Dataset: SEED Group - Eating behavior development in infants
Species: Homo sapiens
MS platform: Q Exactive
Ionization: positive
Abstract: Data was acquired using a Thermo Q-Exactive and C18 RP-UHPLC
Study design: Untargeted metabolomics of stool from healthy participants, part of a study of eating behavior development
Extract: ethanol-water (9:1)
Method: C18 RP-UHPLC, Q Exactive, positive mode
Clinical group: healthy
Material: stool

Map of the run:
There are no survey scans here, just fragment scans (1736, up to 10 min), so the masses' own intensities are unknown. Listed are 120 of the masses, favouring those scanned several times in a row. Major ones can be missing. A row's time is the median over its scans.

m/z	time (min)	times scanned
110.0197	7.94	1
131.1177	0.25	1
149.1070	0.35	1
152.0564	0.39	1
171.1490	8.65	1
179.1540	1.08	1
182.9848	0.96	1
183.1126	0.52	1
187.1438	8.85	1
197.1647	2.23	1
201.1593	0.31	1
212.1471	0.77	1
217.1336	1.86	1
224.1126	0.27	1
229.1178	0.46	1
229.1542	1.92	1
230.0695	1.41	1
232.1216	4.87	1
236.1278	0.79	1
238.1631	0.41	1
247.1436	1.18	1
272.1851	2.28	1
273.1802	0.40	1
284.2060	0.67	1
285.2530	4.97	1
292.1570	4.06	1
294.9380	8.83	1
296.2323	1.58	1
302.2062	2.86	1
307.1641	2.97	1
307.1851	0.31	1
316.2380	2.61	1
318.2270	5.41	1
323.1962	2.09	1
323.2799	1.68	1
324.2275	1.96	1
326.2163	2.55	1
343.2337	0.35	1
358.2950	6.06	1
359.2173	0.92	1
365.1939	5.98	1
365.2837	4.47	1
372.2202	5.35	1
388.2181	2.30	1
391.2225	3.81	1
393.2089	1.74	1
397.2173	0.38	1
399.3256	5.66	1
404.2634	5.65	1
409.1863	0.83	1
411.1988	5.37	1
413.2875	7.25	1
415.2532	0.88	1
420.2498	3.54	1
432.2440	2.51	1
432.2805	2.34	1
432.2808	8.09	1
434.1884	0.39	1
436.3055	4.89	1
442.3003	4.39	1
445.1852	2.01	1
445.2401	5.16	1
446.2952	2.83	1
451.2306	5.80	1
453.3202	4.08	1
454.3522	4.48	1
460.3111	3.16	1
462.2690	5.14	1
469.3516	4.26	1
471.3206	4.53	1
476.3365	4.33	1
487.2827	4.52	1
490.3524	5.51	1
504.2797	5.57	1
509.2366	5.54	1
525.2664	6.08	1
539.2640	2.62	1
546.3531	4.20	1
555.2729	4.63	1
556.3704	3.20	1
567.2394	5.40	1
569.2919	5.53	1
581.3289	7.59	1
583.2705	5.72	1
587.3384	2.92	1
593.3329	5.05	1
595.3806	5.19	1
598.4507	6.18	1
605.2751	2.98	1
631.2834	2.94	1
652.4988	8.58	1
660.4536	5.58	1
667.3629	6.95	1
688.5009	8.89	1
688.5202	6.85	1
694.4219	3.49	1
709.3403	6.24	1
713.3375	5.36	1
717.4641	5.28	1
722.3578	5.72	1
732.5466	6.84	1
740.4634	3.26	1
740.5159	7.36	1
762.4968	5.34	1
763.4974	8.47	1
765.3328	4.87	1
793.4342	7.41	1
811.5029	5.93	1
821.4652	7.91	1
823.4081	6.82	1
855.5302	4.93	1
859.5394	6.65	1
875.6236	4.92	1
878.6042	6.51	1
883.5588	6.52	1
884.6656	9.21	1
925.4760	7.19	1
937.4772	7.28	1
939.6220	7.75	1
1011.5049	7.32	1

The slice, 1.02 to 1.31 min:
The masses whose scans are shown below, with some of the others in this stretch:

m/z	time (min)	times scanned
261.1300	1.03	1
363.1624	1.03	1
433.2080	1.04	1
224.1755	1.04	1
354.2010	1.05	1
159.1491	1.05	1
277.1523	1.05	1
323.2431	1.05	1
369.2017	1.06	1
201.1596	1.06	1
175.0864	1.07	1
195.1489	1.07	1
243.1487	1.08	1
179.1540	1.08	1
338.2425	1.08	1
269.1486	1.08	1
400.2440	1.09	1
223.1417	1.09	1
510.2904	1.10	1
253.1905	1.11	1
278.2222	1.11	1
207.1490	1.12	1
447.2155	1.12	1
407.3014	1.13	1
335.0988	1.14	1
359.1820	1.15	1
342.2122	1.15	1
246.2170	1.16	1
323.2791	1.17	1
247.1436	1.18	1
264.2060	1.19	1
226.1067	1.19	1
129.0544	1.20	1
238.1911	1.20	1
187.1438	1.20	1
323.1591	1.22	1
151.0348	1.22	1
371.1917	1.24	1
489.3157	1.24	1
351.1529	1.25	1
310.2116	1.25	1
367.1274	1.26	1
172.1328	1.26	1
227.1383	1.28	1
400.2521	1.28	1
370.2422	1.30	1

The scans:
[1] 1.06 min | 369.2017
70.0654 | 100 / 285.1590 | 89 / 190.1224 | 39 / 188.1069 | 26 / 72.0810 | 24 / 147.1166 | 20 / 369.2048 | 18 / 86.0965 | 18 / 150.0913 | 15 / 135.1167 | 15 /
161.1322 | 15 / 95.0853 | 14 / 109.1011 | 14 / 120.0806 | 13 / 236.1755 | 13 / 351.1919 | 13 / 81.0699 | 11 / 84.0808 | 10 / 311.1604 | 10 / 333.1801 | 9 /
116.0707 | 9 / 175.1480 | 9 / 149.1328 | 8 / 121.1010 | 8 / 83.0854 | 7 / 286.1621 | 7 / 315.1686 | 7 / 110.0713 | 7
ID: Ion C18H29N2O6+, likely [M+H]+ of C18H28N2O6; structure open.
Annotated peaks: 70.0654: C4H8N+; 72.0810: C4H10N+; 81.0699: C6H9+; 83.0854: C6H11+; 84.0808: C5H10N+; 86.0965: C5H12N+; 95.0853: C7H11+; 109.1011: C8H13+; 116.0707: C5H10NO2+; 120.0806: C8H10N+; 121.1010: C9H13+; 135.1167: C10H15+; 147.1166: C11H15+; 149.1328: C11H17+; 150.0913: C9H12NO+; 161.1322: C12H17+; 175.1480: C13H19+ (loss of C5H10N2O6); 188.1069: C12H14NO+ (loss of C6H15NO5); 190.1224: C12H16NO+ (loss of C6H13NO5); 285.1590: C17H21N2O2+; 311.1604: C15H23N2O5+ (loss of C3H6O); 333.1801: C18H25N2O4+ (loss of 2 H2O); 351.1919: C18H27N2O5+ (loss of H2O); 369.2048: C18H29N2O6+ precursor

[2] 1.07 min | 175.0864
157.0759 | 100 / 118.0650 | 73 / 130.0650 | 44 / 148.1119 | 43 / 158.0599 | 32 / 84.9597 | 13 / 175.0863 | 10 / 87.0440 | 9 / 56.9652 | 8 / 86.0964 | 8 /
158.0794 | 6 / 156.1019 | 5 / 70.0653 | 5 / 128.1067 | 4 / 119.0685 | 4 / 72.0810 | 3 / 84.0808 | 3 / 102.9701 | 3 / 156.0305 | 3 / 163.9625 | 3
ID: Ion C10H11N2O+, likely [M+H]+ of C10H10N2O; structure open.
Possible structures for C10H10N2O [M+H]+ (probability): 2-amino-1-(1H-indol-3-yl)ethanone, NCC(=O)c1c[nH]c2ccccc12: 33%; something else: 67%
Annotated peaks: 70.0653: C4H8N+ (loss of C6H3NO); 118.0650: C8H8N+ (loss of C2H3NO); 130.0650: C9H8N+ (loss of CH3NO); 157.0759: C10H9N2+ (loss of H2O); 158.0599: C10H8NO+ (loss of NH3); 175.0863: C10H11N2O+ precursor

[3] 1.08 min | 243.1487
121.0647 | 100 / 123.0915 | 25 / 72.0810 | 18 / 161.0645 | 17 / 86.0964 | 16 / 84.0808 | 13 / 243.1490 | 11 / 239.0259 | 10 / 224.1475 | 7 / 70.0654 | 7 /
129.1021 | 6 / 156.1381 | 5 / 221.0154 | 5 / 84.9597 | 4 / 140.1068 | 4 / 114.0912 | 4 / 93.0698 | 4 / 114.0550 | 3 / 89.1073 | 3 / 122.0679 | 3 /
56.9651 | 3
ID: Ion formula C15H19N2O+; adduct and structure open.
Annotated peaks: 70.0654: C4H8N+ (loss of C11H11NO); 72.0810: C4H10N+ (loss of C11H9NO); 84.0808: C5H10N+ (loss of C10H9NO); 86.0964: C5H12N+ (loss of C10H7NO); 114.0912: C6H12NO+ (loss of C9H7N); 121.0647: C8H9O+ (loss of C7H10N2); 123.0915: C7H11N2+ (loss of C8H8O); 129.1021: C6H13N2O+ (loss of C9H6); 140.1068: C8H14NO+ (loss of C7H5N); 243.1490: C15H19N2O+ precursor

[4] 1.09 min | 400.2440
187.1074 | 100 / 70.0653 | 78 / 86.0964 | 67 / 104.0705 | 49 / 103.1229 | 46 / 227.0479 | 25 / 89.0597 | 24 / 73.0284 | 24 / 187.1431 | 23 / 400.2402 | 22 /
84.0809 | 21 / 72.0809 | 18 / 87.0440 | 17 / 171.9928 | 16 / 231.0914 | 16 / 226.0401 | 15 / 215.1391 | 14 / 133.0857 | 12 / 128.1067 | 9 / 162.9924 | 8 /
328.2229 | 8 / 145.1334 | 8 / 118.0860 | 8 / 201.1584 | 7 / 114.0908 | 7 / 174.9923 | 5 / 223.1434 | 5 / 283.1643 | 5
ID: Small ions: 145.1334 C7H17N2O+, 128.1067 C7H14NO+, 118.0860 C5H12NO2+, 104.0705 C4H10NO2+, 103.1229 C5H15N2+, 89.0597 C4H9O2+, 87.0440 C4H7O2+, 86.0964 C5H12N+, 84.0809 C5H10N+, 73.0284 C3H5O2+, 72.0809 C4H10N+, 70.0653 C4H8N+. Commonly read as 89.0597 (polyethylene glycol unit), 86.0964 (leucine or isoleucine immonium), 84.0809 (lysine or pipecolate immonium), though other structures fit. Ranked ion formulas (unconfirmed): C19H34N3O6+, score 0.31. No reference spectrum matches.

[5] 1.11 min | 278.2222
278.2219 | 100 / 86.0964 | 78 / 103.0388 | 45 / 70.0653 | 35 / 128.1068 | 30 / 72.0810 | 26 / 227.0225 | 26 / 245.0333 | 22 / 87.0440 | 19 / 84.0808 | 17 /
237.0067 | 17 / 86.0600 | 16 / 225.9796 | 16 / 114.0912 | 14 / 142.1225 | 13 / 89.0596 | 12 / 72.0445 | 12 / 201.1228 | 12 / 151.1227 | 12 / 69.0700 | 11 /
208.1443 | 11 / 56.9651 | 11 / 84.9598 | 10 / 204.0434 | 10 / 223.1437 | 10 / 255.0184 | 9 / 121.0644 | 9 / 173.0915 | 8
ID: Small ions: 151.1227 C9H15N2+, 142.1225 C8H16NO+, 128.1068 C7H14NO+, 121.0644 C8H9O+, 114.0912 C6H12NO+, 86.0964 C5H12N+, 86.0600 C4H8NO+, 84.0808 C5H10N+, 72.0810 C4H10N+, 72.0445 C3H6NO+, 70.0653 C4H8N+, 69.0700 C5H9+. Commonly read as 86.0964 (leucine or isoleucine immonium), 84.0808 (lysine or pipecolate immonium), 70.0653 (proline immonium), though other structures fit. Formula: undetermined. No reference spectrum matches.

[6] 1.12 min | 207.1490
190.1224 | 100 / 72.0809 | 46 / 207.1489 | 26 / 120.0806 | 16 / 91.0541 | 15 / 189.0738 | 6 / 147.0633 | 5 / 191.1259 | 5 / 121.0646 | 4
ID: Ion formula C12H19N2O+; adduct and structure open. Class: Benzene and substituted derivatives.
Annotated peaks: 72.0809: C4H10N+ (loss of C8H9NO); 91.0541: C7H7+ (loss of C5H12N2O); 120.0806: C8H10N+ (loss of C4H9NO); 190.1224: C12H16NO+ (loss of NH3); 207.1489: C12H19N2O+ precursor

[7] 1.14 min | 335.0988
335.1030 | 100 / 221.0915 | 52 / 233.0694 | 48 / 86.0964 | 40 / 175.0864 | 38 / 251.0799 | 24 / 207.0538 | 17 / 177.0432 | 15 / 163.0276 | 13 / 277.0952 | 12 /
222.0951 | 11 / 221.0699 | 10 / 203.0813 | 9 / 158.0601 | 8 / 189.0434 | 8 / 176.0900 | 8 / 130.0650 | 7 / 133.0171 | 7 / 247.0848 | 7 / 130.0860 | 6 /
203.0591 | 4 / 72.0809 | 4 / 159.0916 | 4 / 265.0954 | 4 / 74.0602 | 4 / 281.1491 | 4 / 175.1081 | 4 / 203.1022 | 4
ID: Likely calcium adduct ion: CaC10H21N3O7+.

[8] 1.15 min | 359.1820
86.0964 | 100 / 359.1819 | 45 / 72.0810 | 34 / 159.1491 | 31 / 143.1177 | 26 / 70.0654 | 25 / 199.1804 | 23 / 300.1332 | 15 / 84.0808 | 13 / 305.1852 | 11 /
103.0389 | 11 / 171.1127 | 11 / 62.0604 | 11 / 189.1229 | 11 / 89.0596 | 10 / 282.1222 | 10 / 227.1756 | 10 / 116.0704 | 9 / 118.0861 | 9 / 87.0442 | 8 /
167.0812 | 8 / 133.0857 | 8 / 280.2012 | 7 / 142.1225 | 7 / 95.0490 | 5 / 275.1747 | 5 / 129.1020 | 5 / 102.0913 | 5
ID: Small ions: 171.1127 C8H15N2O2+, 167.0812 C8H11N2O2+, 159.1491 C8H19N2O+, 143.1177 C7H15N2O+, 142.1225 C8H16NO+, 129.1020 C6H13N2O+, 118.0861 C5H12NO2+, 116.0704 C5H10NO2+, 103.0389 C4H7O3+, 95.0490 C6H7O+, 89.0596 C4H9O2+, 87.0442 C4H7O2+, 86.0964 C5H12N+, 84.0808 C5H10N+, 72.0810 C4H10N+, 70.0654 C4H8N+, 62.0604 C2H8NO+. Commonly read as 86.0964 (leucine or isoleucine immonium), 70.0654 (proline immonium), though other structures fit. Ranked ion formulas (unconfirmed): C17H23N6O3+, score 0.39. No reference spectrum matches.

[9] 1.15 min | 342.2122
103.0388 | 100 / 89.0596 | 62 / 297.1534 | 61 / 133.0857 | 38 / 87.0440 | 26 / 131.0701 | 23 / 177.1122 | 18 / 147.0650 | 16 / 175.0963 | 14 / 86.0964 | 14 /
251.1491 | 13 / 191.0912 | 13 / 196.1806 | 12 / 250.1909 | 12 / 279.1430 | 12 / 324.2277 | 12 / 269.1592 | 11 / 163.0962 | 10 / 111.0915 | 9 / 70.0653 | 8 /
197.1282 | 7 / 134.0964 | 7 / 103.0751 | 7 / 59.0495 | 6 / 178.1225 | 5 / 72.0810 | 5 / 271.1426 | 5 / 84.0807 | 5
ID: [M+NH4]+ of C14H28O8; a weak lead is CCOC(=O)COCCOCCOCCOCCOCCO or something close to it.
Possible structures for C14H28O8 [M+NH4]+ (probability): CCOC(=O)COCCOCCOCCOCCOCCO: 42%; something else: 58%
Annotated peaks: 59.0495: C3H7O+; 87.0440: C4H7O2+; 89.0596: C4H9O2+; 103.0388: C4H7O3+; 103.0751: C5H11O2+; 131.0701: C6H11O3+; 147.0650: C6H11O4+; 163.0962: C7H15O4+ (loss of C7H17NO4); 175.0963: C8H15O4+; 177.1122: C8H17O4+ (loss of C6H15NO4); 178.1225: C11H16NO+; 251.1491: C11H23O6+ (loss of C3H9NO2); 269.1592: C11H25O7+ (loss of C3H7NO); 279.1430: C12H23O7+; 297.1534: C12H25O8+ (loss of C2H7N)

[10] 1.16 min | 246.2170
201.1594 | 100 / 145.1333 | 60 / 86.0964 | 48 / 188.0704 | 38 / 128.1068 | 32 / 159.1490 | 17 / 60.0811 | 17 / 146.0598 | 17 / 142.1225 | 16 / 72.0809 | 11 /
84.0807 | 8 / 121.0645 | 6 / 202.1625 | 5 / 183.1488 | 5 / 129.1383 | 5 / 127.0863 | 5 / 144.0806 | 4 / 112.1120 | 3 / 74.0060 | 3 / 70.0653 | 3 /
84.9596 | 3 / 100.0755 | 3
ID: Ion formula C12H28N3O2+; adduct and structure open. Class: Carboxylic acids and derivatives.
Annotated peaks: 60.0811: C3H10N+ (loss of C9H18N2O2); 72.0809: C4H10N+ (loss of C8H18N2O2); 84.0807: C5H10N+ (loss of C7H18N2O2); 86.0964: C5H12N+ (loss of C7H16N2O2); 121.0645: C8H9O+; 127.0863: C6H11N2O+; 128.1068: C7H14NO+ (loss of C5H14N2O); 129.1383: C7H17N2+ (loss of C5H11NO2); 142.1225: C8H16NO+ (loss of C4H12N2O); 145.1333: C7H17N2O+ (loss of C5H11NO); 159.1490: C8H19N2O+ (loss of C4H9NO); 183.1488: C10H19N2O+; 201.1594: C10H21N2O2+ (loss of C2H7N)

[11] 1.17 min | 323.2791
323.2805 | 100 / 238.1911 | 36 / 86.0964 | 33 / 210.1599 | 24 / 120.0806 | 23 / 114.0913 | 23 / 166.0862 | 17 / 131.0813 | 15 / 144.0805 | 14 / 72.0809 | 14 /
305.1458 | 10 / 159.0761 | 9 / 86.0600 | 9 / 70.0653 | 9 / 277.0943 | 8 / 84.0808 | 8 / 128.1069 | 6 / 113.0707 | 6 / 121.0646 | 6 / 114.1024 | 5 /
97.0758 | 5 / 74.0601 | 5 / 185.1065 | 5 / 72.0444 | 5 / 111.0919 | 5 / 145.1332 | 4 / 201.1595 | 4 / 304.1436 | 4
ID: Small ions: 145.1332 C7H17N2O+, 128.1069 C7H14NO+, 121.0646 C8H9O+, 120.0806 C8H10N+, 114.1024 C5H12N3+, 114.0913 C6H12NO+, 113.0707 C5H9N2O+, 111.0919 C6H11N2+, 97.0758 C5H9N2+, 86.0964 C5H12N+, 86.0600 C4H8NO+, 84.0808 C5H10N+, 74.0601 C3H8NO+, 72.0809 C4H10N+, 72.0444 C3H6NO+, 70.0653 C4H8N+. Commonly read as 120.0806 (phenylalanine immonium), 86.0964 (leucine or isoleucine immonium), 84.0808 (lysine or pipecolate immonium), though other structures fit. Formula: undetermined. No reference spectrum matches.

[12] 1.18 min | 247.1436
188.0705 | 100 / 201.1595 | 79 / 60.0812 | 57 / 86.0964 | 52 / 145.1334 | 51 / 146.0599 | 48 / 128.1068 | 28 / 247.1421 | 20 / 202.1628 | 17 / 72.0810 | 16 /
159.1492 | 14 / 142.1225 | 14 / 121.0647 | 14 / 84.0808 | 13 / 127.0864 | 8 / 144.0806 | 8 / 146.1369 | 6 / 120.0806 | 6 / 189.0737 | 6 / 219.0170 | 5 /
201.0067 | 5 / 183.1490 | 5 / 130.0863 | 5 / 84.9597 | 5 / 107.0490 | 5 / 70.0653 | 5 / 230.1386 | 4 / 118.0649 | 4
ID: [M]+ of C14H19N2O2; a weak lead is Hypaphorine, C[N+](C)(C)C(Cc1c[nH]c2ccccc12)C(=O)O or something close to it.
Possible structures for C14H19N2O2 [M]+ (probability): Hypaphorine, C[N+](C)(C)C(Cc1c[nH]c2ccccc12)C(=O)O: 26%; something else: 74%
Annotated peaks: 60.0812: C3H10N+ (loss of C11H9NO2); 70.0653: C4H8N+ (loss of C10H11NO2); 72.0810: C4H10N+ (loss of C10H9NO2); 84.0808: C5H10N+ (loss of C9H9NO2); 86.0964: C5H12N+ (loss of C9H7NO2); 107.0490: C7H7O+ (loss of C7H12N2O); 118.0649: C8H8N+ (loss of C6H11NO2); 120.0806: C8H10N+ (loss of C6H9NO2); 121.0647: C8H9O+ (loss of C6H10N2O); 127.0864: C6H11N2O+ (loss of C8H8O); 128.1068: C7H14NO+ (loss of C7H5NO); 130.0863: C6H12NO2+ (loss of C8H7N); 142.1225: C8H16NO+ (loss of C6H3NO); 144.0806: C10H10N+ (loss of C4H9NO2); 146.0599: C9H8NO+ (loss of C5H11NO); 188.0705: C11H10NO2+ (loss of C3H9N); 247.1421: C14H19N2O2+ precursor

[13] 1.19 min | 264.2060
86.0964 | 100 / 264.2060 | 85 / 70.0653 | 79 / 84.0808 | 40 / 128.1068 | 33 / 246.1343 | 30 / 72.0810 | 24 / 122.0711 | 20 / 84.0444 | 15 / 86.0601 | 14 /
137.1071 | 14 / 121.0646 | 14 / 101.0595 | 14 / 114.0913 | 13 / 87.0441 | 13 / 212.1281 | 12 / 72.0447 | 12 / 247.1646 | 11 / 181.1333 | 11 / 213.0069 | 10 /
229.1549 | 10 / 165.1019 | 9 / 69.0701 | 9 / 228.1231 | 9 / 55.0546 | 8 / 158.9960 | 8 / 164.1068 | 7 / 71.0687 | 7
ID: Small ions: 165.1019 C9H13N2O+, 164.1068 C10H14NO+, 137.1071 C8H13N2+, 128.1068 C7H14NO+, 122.0711 C6H8N3+, 121.0646 C8H9O+, 114.0913 C6H12NO+, 86.0964 C5H12N+, 86.0601 C4H8NO+, 84.0808 C5H10N+, 84.0444 C4H6NO+, 72.0810 C4H10N+, 72.0447 C3H6NO+, 70.0653 C4H8N+, 69.0701 C5H9+, 55.0546 C4H7+. Commonly read as 86.0964 (leucine or isoleucine immonium), 84.0808 (lysine or pipecolate immonium), 84.0444 (glutamate or glutamine fragment), though other structures fit. Ranked ion formulas (unconfirmed): C15H26N3O+, score 0.15. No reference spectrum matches.

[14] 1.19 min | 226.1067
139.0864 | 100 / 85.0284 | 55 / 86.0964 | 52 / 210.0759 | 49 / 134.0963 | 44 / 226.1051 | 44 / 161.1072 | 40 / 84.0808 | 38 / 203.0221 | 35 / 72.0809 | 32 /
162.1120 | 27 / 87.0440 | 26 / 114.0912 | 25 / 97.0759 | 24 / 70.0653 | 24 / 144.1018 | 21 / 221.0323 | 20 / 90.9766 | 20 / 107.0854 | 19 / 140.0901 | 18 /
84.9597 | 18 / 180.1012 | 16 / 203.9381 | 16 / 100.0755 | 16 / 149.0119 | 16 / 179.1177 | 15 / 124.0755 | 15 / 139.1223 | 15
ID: Best ion formula, uncertain: C11H16NO4+. This scan alone may not settle the call.

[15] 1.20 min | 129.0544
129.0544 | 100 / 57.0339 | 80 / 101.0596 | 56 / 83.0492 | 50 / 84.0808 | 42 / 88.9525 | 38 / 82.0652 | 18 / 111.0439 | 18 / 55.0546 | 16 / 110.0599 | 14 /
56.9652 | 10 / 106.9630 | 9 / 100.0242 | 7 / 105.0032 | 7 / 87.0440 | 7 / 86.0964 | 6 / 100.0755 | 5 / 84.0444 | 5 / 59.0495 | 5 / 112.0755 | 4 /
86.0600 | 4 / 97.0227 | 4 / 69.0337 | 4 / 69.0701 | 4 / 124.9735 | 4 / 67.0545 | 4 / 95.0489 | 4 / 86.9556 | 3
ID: Mass differences fit H2O to 111.0439, CO to 101.0596, CH2O2 to 83.0492, C2H2O3 to 55.0546. Small ions: 111.0439 C6H7O2+, 101.0596 C5H9O2+, 87.0440 C4H7O2+, 84.0444 C4H6NO+, 83.0492 C5H7O+, 59.0495 C3H7O+, 57.0339 C3H5O+, 55.0546 C4H7+. Formula: undetermined. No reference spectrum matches.

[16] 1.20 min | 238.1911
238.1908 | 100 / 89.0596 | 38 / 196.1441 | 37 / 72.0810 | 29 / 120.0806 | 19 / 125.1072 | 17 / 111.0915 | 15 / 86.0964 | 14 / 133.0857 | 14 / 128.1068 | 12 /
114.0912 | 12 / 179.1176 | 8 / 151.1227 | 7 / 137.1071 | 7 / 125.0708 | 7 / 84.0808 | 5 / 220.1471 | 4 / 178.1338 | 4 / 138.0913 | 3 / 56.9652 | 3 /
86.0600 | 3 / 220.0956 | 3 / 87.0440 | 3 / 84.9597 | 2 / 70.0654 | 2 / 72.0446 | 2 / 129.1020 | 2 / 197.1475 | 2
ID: Best ion formula, uncertain: C13H24N3O+.
Possible structures for C13H23N3O [M+H]+ (probability): N-cyclohexyl-N'-(2-(4-morpholinyl)ethyl)carbodiimide, C(=NCCN1CCOCC1)=NC1CCCCC1: 41%; C=CCN1CCN(C(C)C)C(=O)C12CCNC2: 6%; CC(C)N1CC(C)(C)CN(C)C(=O)C1CC#N: 3%; something else: 50%
Annotated peaks: 70.0654: C4H8N+ (loss of C9H16N2O); 72.0446: C3H6NO+ (loss of C10H18N2); 72.0810: C4H10N+ (loss of C9H14N2O); 84.0808: C5H10N+ (loss of C8H14N2O); 86.0600: C4H8NO+ (loss of C9H16N2); 86.0964: C5H12N+ (loss of C8H12N2O); 111.0915: C6H11N2+ (loss of C7H13NO); 114.0912: C6H12NO+ (loss of C7H12N2); 120.0806: C8H10N+ (loss of C5H14N2O); 125.0708: C6H9N2O+ (loss of C7H15N); 125.1072: C7H13N2+ (loss of C6H11NO); 128.1068: C7H14NO+ (loss of C6H10N2); 129.1020: C6H13N2O+ (loss of C7H11N); 137.1071: C8H13N2+ (loss of C5H11NO); 138.0913: C8H12NO+ (loss of C5H12N2); 151.1227: C9H15N2+ (loss of C4H9NO); 178.1338: C10H16N3+ (loss of C3H8O); 179.1176: C10H15N2O+ (loss of C3H9N); 196.1441: C10H18N3O+ (loss of C3H6); 238.1908: C13H24N3O+ precursor

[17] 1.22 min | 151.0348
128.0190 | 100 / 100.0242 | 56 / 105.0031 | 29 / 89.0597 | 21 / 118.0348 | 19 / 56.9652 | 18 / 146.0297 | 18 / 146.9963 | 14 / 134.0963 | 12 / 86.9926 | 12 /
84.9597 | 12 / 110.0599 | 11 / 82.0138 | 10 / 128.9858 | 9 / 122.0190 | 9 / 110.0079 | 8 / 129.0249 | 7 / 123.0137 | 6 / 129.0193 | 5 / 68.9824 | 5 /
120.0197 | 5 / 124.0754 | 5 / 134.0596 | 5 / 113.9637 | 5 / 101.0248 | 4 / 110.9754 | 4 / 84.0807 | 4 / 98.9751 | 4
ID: Likely magnesium adduct ion: MgC5H7N2O2+. This scan alone may not settle the call.

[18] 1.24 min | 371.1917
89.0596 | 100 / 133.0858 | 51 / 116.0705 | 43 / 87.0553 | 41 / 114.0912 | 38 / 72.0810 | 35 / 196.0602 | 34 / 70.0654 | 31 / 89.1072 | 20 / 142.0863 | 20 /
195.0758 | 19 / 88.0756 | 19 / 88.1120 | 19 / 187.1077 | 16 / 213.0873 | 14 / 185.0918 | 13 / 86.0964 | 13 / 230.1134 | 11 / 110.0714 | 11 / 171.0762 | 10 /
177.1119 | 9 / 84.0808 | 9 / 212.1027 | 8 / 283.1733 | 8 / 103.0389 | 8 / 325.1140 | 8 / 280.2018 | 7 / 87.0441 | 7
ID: Ion C16H27N4O6+, likely [M+H]+ of C16H26N4O6; structure open.
Possible structures for C16H26N4O6 [M+H]+ (probability): CC(=O)NC(C(=O)NC(CC(N)=O)C(=O)N1CCCC1C(=O)O)C(C)C (in silico): 12%; something else: 88%
Annotated peaks: 70.0654: C4H8N+; 72.0810: C4H10N+; 84.0808: C5H10N+; 86.0964: C5H12N+; 87.0441: C4H7O2+; 87.0553: C3H7N2O+; 88.0756: C4H10NO+; 88.1120: C5H14N+; 89.0596: C4H9O2+; 89.1072: C4H13N2+; 103.0389: C4H7O3+; 110.0714: C5H8N3+; 114.0912: C6H12NO+; 116.0705: C5H10NO2+; 142.0863: C7H12NO2+; 171.0762: C7H11N2O3+; 177.1119: C8H17O4+ (loss of C8H10N4O2); 185.0918: C8H13N2O3+ (loss of C8H14N2O3); 187.1077: C8H15N2O3+ (loss of C8H12N2O3); 195.0758: C9H11N2O3+ (loss of C7H16N2O3); 196.0602: C9H10NO4+ (loss of C7H17N3O2); 212.1027: C9H14N3O3+ (loss of C7H13NO3); 213.0873: C9H13N2O4+ (loss of C7H14N2O2); 230.1134: C9H16N3O4+ (loss of C7H11NO2); 280.2018: C15H26N3O2+ (loss of CHNO4)

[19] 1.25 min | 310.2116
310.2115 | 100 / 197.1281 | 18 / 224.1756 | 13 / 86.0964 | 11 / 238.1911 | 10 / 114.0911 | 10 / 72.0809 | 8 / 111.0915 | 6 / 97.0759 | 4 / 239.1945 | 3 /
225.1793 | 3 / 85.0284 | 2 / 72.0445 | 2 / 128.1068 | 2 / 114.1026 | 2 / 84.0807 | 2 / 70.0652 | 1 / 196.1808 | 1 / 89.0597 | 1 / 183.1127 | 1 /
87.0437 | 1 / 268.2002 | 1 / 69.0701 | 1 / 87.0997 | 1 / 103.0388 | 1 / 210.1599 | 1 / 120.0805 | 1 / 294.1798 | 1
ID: Small ions: 128.1068 C7H14NO+, 114.1026 C5H12N3+, 114.0911 C6H12NO+, 111.0915 C6H11N2+, 97.0759 C5H9N2+, 89.0597 C4H9O2+, 87.0437 C4H7O2+, 86.0964 C5H12N+, 85.0284 C4H5O2+, 84.0807 C5H10N+, 72.0809 C4H10N+, 72.0445 C3H6NO+, 70.0652 C4H8N+. Commonly read as 86.0964 (leucine or isoleucine immonium), though other structures fit. Ranked ion formulas (unconfirmed): C16H28N3O3+, score 0.24. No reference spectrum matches.

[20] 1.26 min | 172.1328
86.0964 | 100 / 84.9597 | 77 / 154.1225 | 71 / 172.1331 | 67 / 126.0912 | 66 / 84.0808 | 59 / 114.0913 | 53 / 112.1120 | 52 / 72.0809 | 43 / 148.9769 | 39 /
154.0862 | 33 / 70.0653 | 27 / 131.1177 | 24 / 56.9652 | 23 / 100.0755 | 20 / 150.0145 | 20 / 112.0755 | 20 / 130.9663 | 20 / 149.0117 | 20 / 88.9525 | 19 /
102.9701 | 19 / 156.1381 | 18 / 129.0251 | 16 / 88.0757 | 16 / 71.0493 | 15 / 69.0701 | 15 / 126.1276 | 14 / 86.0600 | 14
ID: Ion C9H18NO2+, likely [M+H]+ of C9H17NO2; structure open.
Annotated peaks: 69.0701: C5H9+ (loss of C4H9NO2); 70.0653: C4H8N+ (loss of C5H10O2); 71.0493: C4H7O+ (loss of C5H11NO); 72.0809: C4H10N+ (loss of C5H8O2); 84.0808: C5H10N+ (loss of C4H8O2); 86.0600: C4H8NO+ (loss of C5H10O); 86.0964: C5H12N+ (loss of C4H6O2); 88.0757: C4H10NO+ (loss of C5H8O); 100.0755: C5H10NO+ (loss of C4H8O); 112.0755: C6H10NO+ (loss of C3H8O); 112.1120: C7H14N+ (loss of C2H4O2); 114.0913: C6H12NO+ (loss of C3H6O); 126.0912: C7H12NO+ (loss of C2H6O); 126.1276: C8H16N+ (loss of CH2O2); 154.1225: C9H16NO+ (loss of H2O); 172.1331: C9H18NO2+ precursor

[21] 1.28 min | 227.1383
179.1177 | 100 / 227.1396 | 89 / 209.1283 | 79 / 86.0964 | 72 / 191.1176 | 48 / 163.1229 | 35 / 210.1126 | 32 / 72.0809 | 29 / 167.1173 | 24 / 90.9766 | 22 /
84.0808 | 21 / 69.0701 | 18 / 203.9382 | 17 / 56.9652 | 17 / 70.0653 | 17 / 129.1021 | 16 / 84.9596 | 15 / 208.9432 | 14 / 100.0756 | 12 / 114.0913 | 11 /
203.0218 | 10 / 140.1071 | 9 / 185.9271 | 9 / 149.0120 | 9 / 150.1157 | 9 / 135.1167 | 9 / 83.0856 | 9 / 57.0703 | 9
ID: Best ion formula, uncertain: C11H19N2O3+.
Annotated peaks: 57.0703: C4H9+ (loss of C7H10N2O3); 69.0701: C5H9+ (loss of C6H10N2O3); 70.0653: C4H8N+ (loss of C7H11NO3); 72.0809: C4H10N+ (loss of C7H9NO3); 83.0856: C6H11+ (loss of C5H8N2O3); 84.0808: C5H10N+ (loss of C6H9NO3); 86.0964: C5H12N+ (loss of C6H7NO3); 100.0756: C5H10NO+ (loss of C6H9NO2); 114.0913: C6H12NO+ (loss of C5H7NO2); 129.1021: C6H13N2O+ (loss of C5H6O2); 135.1167: C10H15+ (loss of CH4N2O3); 140.1071: C8H14NO+ (loss of C3H5NO2); 163.1229: C10H15N2+ (loss of CH2O2 + H2O); 167.1173: C9H15N2O+ (loss of C2H4O2); 179.1177: C10H15N2O+ (loss of CH4O2); 191.1176: C11H15N2O+ (loss of 2 H2O); 209.1283: C11H17N2O2+ (loss of H2O); 210.1126: C11H16NO3+ (loss of NH3); 227.1396: C11H19N2O3+ precursor

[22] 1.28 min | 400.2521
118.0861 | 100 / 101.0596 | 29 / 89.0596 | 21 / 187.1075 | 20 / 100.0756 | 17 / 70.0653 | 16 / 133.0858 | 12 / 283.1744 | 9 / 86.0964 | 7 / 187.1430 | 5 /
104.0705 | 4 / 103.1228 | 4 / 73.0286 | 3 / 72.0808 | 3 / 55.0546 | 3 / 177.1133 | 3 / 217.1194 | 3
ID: Small ions: 118.0861 C5H12NO2+, 101.0596 C5H9O2+, 100.0756 C5H10NO+, 89.0596 C4H9O2+, 86.0964 C5H12N+, 70.0653 C4H8N+. Commonly read as 89.0596 (polyethylene glycol unit), 70.0653 (proline immonium), though other structures fit. Formula: undetermined. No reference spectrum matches.

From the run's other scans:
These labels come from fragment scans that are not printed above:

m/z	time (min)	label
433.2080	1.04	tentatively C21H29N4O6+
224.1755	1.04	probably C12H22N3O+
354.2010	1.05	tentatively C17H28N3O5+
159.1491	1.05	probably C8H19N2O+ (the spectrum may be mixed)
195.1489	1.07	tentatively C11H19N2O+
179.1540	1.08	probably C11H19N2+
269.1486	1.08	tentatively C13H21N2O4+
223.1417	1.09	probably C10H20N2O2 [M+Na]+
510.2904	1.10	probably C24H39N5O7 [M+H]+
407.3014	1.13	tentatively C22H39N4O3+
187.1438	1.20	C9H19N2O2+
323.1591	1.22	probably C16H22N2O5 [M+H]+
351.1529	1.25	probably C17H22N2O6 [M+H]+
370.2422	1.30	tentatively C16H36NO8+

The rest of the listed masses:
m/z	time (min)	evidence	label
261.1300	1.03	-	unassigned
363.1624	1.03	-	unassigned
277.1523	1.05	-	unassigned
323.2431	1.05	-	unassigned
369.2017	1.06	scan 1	probably C18H28N2O6 [M+H]+
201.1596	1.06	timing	probably [M+H]+ of the molecule that gives 223.1417 (C10H20N2O2)
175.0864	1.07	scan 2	probably C10H10N2O [M+H]+
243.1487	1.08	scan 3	C15H19N2O+
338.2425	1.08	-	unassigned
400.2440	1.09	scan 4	unassigned
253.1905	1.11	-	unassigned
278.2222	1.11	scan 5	unassigned
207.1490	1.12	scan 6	C12H19N2O+
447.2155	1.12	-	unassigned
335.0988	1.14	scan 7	probably a calcium adduct ion
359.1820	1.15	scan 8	unassigned
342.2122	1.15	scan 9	tentatively CCOC(=O)COCCOCCOCCOCCOCCO or an isomer, C14H28O8 [M+NH4]+, usually a lab contaminant
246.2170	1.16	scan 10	C12H28N3O2+
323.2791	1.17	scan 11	unassigned
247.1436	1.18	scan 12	tentatively Hypaphorine or an isomer, C14H19N2O2 [M]+
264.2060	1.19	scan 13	unassigned
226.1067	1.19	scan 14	tentatively C11H16NO4+
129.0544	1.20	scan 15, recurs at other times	unassigned (perhaps background, or a peak's tail)
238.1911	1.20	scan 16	tentatively C13H24N3O+
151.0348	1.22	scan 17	probably a magnesium adduct ion
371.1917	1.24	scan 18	probably C16H26N4O6 [M+H]+
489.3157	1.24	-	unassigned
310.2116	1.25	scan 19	unassigned
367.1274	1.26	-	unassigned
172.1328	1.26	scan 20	probably C9H17NO2 [M+H]+
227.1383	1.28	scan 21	tentatively C11H19N2O3+
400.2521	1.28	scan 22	unassigned

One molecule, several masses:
- At 1.09 min, 2 masses probably come from one molecule, C10H20N2O2: 223.1417 [M+Na]+ and 201.1596 [M+H]+.